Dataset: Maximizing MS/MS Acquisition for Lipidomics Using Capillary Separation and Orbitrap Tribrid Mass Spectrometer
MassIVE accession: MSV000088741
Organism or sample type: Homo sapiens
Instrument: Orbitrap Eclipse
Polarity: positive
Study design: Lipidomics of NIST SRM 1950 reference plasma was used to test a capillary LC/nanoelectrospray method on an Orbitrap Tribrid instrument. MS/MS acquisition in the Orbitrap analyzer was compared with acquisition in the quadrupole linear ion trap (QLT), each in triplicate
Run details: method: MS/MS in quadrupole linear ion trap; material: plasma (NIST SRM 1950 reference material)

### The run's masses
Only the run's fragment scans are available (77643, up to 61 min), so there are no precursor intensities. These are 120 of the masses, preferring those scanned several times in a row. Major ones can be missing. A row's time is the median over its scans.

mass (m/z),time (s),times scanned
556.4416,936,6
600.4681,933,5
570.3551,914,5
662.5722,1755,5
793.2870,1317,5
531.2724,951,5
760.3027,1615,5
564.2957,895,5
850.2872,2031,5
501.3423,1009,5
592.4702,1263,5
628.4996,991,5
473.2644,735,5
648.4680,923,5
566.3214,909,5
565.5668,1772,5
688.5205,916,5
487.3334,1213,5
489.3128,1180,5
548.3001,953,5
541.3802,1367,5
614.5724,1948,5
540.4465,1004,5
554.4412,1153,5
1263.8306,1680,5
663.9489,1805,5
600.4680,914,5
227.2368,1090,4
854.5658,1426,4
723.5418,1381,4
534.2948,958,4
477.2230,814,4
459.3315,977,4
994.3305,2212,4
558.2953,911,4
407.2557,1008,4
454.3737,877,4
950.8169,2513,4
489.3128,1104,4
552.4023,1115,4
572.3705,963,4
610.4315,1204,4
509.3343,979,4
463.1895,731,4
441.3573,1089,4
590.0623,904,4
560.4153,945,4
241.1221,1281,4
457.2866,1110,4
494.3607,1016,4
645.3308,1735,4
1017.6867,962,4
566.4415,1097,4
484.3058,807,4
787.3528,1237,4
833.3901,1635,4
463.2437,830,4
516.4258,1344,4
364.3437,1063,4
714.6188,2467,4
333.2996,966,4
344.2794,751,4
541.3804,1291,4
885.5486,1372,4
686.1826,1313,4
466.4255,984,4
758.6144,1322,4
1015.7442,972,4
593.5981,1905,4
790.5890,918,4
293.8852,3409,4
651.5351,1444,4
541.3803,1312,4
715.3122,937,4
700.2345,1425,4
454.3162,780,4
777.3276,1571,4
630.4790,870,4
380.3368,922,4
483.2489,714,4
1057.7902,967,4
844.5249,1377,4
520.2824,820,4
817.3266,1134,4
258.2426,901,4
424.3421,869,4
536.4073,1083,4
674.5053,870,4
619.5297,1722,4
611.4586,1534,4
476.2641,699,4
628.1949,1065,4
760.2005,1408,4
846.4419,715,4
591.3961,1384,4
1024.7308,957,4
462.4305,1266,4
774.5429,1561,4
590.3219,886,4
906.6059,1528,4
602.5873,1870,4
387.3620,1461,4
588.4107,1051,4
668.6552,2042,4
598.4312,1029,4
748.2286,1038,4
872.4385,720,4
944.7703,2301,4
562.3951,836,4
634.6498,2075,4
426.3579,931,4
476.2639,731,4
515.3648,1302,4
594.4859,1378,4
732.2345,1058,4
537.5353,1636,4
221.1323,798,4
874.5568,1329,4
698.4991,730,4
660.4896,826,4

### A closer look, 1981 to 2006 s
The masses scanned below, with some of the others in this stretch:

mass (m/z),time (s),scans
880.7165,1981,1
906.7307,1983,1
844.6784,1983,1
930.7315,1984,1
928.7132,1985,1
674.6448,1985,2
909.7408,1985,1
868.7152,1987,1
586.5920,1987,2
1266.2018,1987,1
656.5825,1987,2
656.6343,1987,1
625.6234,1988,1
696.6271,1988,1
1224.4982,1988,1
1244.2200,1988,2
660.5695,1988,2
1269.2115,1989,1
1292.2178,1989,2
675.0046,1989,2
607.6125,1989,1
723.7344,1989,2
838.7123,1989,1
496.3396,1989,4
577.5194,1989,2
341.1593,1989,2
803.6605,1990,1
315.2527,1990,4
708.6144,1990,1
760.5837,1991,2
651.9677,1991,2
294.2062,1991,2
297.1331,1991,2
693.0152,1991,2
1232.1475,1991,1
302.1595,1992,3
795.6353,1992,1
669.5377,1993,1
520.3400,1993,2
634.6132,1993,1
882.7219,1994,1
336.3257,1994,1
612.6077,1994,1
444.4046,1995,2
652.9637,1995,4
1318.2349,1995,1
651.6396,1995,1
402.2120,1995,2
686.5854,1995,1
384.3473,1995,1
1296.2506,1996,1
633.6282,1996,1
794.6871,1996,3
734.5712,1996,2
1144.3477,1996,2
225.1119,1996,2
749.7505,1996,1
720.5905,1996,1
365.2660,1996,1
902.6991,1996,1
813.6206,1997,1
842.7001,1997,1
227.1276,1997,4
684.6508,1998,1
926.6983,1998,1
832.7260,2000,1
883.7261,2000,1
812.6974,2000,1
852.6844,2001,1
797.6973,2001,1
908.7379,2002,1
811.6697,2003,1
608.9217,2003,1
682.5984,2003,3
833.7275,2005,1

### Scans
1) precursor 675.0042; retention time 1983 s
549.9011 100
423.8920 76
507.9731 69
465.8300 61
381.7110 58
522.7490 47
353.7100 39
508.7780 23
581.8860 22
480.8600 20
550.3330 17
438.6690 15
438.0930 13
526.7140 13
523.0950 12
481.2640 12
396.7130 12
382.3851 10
Likely inorganic or metal-containing ion. Confidence 0.65.

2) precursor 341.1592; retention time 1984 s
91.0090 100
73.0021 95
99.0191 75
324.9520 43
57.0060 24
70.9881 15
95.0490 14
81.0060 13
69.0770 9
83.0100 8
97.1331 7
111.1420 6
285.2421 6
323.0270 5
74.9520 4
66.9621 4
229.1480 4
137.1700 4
No confident formula. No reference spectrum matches.

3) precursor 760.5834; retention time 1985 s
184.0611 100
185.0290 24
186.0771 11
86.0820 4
Best ion formula, uncertain: C42H83NO8P+. A better scan would help confirm this.

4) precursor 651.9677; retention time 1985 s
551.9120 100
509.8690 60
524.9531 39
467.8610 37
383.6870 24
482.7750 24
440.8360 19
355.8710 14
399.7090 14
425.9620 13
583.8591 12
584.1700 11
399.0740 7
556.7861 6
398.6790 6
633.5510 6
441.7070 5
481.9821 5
Likely inorganic or metal-containing ion. Confidence 0.65.

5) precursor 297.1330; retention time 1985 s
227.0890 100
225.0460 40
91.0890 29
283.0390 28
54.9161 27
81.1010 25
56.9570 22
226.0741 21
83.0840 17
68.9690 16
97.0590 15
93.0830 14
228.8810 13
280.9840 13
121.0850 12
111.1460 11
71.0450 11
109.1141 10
No confident formula. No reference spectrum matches.

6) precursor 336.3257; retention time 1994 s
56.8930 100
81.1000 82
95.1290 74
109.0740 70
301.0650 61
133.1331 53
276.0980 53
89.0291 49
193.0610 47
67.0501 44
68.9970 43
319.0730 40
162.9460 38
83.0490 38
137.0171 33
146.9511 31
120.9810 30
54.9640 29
No confident formula. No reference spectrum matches.

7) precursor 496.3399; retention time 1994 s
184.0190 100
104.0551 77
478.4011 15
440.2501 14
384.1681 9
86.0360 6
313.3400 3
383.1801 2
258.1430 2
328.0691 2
Ion formula C24H51NO7P+; adduct and structure open. A better scan would help confirm this. Much of the strong signal is not assigned to this ion.

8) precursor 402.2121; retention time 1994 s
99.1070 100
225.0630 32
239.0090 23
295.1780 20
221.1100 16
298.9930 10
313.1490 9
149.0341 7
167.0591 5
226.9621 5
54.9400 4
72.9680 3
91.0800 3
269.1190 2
Likely siloxane background ion. A better scan would help confirm this. Confidence 0.93.

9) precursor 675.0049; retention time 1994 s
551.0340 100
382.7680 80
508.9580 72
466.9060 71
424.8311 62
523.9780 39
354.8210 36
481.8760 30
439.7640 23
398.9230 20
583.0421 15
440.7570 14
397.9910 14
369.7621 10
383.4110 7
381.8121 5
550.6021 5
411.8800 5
Likely inorganic or metal-containing ion. Confidence 0.65.

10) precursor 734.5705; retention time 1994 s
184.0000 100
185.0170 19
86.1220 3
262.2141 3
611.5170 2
Ion formula C40H81NO8P+; adduct and structure open. A better scan would help confirm this. Confidence 0.94.
Peak formulas, by exact mass:
184.0000 C3H7NO6P+

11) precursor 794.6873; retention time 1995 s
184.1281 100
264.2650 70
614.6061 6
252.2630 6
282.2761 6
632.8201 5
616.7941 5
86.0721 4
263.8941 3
Ion formula C48H92NO7+; adduct and structure open. Much of the strong signal is not assigned to this ion.

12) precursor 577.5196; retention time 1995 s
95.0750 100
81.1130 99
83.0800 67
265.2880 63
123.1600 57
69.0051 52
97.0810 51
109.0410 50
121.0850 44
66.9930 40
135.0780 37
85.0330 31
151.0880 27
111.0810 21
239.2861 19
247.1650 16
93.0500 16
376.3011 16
No confident formula. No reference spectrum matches.

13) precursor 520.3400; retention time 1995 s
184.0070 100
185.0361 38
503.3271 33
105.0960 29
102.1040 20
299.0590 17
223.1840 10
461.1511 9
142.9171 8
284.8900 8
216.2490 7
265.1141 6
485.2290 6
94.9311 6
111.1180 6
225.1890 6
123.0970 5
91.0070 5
Best ion formula, uncertain: C26H51NO7P+. Confidence 0.83.
Peak formulas, by exact mass:
185.0361 C8H10O3P+

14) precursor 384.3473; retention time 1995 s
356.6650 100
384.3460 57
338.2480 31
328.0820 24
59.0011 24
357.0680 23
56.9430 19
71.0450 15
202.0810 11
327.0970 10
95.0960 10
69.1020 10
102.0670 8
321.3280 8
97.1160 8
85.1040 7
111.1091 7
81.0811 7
Best ion formula, uncertain: C23H46NO3+. Much of the strong signal is not assigned to this ion.

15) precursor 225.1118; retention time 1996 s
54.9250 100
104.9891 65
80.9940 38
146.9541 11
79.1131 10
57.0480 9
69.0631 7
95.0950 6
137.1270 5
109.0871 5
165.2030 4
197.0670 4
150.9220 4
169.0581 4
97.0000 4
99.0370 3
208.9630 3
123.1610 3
Ion formula C12H17O4+; adduct and structure open. A better scan would help confirm this. Much of the strong signal is not assigned to this ion.

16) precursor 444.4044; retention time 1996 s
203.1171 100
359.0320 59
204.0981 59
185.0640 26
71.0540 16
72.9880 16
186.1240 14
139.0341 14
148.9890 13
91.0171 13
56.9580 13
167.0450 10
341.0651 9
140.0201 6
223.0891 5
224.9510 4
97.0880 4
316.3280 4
Ion formula C26H54NO4+; adduct and structure open. A better scan would help confirm this. Much of the strong signal is not assigned to this ion.

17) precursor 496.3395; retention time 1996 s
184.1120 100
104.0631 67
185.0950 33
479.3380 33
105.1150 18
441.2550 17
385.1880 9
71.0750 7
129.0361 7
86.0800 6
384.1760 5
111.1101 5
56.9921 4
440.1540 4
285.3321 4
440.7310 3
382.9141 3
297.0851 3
Best ion formula, uncertain: C24H51NO7P+. Confidence 0.54.
Peak formulas, by exact mass:
184.1120 C13H14N+
185.0950 C13H13O+

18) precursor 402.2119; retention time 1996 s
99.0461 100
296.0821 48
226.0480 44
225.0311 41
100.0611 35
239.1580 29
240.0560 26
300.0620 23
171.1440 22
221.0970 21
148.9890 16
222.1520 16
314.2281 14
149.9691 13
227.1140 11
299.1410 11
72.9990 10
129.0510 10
Likely siloxane background ion. A better scan would help confirm this. Confidence 0.93.

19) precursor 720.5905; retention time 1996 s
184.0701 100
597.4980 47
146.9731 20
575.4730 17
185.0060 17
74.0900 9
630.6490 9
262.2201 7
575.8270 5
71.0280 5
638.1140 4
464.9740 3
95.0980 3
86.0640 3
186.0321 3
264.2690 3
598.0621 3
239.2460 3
Ion formula C40H83NO7P+; adduct and structure open.

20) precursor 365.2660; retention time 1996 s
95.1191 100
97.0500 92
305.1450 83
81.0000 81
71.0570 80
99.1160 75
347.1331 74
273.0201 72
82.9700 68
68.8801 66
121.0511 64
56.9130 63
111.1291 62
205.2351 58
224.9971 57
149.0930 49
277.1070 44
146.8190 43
No confident formula. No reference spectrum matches.

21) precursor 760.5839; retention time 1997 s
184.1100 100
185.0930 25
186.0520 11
Probably PC 34:1, C42H82NO8P, as [M+H]+. Confidence 0.72.
Peak formulas, by exact mass:
184.1100 C6H19NO3P+
185.0930 C6H18O4P+
186.0520 C4H13NO5P+

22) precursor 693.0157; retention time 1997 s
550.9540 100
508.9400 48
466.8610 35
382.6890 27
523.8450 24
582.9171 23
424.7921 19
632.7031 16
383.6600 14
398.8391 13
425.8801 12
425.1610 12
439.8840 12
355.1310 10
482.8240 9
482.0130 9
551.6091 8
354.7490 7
Likely inorganic or metal-containing ion. Confidence 0.65.

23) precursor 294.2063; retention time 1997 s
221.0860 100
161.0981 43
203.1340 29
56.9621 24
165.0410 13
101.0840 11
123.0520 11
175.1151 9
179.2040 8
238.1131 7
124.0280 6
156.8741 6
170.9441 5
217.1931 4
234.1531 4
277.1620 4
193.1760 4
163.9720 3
Best ion formula, uncertain: C17H28NO3+. Much of the strong signal is not assigned to this ion.

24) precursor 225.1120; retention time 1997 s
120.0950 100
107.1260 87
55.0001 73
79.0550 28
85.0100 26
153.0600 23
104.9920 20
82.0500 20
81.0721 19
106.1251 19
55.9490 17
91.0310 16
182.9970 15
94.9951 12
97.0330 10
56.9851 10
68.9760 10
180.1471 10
Ion formula C12H17O4+; adduct and structure open. A better scan would help confirm this. Much of the strong signal is not assigned to this ion.

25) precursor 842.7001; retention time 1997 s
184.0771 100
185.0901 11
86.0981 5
Best ion formula, uncertain: C49H97NO7P+.

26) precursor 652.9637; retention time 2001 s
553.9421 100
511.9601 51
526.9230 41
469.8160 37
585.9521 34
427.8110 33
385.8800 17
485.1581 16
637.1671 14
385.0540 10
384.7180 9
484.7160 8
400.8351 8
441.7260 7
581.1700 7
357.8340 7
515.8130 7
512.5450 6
Likely inorganic or metal-containing ion. Confidence 0.65.

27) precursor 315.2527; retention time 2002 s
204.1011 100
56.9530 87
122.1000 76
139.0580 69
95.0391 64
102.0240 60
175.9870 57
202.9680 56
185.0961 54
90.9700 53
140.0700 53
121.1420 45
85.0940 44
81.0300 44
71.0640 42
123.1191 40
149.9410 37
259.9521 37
Ion formula C18H35O4+; adduct and structure open. A better scan would help confirm this. Much of the strong signal is not assigned to this ion.

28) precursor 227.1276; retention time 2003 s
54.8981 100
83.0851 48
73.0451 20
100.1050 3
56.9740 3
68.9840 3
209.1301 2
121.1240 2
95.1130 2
Ion formula C12H19O4+; adduct and structure open. A better scan would help confirm this. Much of the strong signal is not assigned to this ion.

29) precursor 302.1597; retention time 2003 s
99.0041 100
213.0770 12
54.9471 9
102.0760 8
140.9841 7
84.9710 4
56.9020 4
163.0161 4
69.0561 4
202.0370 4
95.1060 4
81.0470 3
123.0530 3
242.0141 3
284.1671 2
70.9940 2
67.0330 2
Ion formula C14H24NO6+; adduct and structure open. A better scan would help confirm this. Much of the strong signal is not assigned to this ion.

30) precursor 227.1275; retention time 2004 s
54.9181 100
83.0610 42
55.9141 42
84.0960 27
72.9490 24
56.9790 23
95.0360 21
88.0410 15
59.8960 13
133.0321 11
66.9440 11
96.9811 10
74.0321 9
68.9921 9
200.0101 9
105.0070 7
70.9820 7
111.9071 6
Ion formula C12H19O4+; adduct and structure open. A better scan would help confirm this. Much of the strong signal is not assigned to this ion.

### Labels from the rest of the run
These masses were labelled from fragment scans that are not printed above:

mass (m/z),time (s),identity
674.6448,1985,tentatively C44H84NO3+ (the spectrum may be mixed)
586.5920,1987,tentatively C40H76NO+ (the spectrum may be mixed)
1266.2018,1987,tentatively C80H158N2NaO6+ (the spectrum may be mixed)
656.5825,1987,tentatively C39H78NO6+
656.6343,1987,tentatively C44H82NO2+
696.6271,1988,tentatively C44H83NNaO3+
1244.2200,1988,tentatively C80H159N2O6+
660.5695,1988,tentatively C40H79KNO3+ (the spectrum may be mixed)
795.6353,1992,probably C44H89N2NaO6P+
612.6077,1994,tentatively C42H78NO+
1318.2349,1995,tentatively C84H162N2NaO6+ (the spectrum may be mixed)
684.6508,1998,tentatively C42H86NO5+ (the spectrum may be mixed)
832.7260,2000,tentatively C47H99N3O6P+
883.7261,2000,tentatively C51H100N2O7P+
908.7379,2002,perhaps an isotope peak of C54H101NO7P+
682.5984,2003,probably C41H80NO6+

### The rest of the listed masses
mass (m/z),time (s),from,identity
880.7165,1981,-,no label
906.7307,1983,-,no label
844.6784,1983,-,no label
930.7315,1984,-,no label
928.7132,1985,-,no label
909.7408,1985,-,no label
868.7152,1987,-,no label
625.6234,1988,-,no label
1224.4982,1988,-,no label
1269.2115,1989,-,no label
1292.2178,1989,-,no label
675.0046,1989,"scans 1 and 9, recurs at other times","probably an inorganic or metal-containing ion (perhaps background, or a peak's tail)"
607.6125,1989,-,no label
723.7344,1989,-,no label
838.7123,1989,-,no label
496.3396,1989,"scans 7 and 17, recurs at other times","probably C24H51NO7P+ (the spectrum may be mixed) (perhaps background, or a peak's tail)"
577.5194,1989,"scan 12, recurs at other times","no label (perhaps background, or a peak's tail)"
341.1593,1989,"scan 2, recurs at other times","no label (perhaps background, or a peak's tail)"
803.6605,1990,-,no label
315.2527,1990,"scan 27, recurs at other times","probably C18H35O4+ (the spectrum may be mixed) (perhaps background, or a peak's tail)"
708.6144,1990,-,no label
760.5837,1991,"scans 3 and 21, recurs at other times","likely PC 34:1, C42H82NO8P [M+H]+ (perhaps background, or a peak's tail)"
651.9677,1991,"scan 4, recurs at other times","probably an inorganic or metal-containing ion (perhaps background, or a peak's tail)"
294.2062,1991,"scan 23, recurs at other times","tentatively C17H28NO3+ (the spectrum may be mixed) (perhaps background, or a peak's tail)"
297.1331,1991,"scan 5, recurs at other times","no label (perhaps background, or a peak's tail)"
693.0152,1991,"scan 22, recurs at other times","probably an inorganic or metal-containing ion (perhaps background, or a peak's tail)"
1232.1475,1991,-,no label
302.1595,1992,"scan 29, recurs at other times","probably C14H24NO6+ (the spectrum may be mixed) (perhaps background, or a peak's tail)"
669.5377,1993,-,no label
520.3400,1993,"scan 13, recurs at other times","tentatively C26H51NO7P+ (perhaps background, or a peak's tail)"
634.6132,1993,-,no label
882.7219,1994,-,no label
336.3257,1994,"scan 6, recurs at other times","no label (perhaps background, or a peak's tail)"
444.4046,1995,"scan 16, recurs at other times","probably C26H54NO4+ (the spectrum may be mixed) (perhaps background, or a peak's tail)"
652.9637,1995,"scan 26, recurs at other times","probably an inorganic or metal-containing ion (perhaps background, or a peak's tail)"
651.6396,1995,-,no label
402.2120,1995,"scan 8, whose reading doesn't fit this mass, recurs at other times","no label (perhaps background, or a peak's tail)"
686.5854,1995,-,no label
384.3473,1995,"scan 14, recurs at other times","tentatively C23H46NO3+ (the spectrum may be mixed) (perhaps background, or a peak's tail)"
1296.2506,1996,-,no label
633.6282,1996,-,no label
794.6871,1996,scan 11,probably C48H92NO7+ (the spectrum may be mixed)
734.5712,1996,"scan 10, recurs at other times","probably C40H81NO8P+ (perhaps background, or a peak's tail)"
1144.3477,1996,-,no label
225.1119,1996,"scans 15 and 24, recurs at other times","probably C12H17O4+ (the spectrum may be mixed) (perhaps background, or a peak's tail)"
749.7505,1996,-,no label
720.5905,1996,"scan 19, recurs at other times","probably C40H83NO7P+ (perhaps background, or a peak's tail)"
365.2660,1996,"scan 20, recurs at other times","no label (perhaps background, or a peak's tail)"
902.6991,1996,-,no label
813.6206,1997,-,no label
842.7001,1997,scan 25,tentatively C49H97NO7P+
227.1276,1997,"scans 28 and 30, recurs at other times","probably C12H19O4+ (the spectrum may be mixed) (perhaps background, or a peak's tail)"
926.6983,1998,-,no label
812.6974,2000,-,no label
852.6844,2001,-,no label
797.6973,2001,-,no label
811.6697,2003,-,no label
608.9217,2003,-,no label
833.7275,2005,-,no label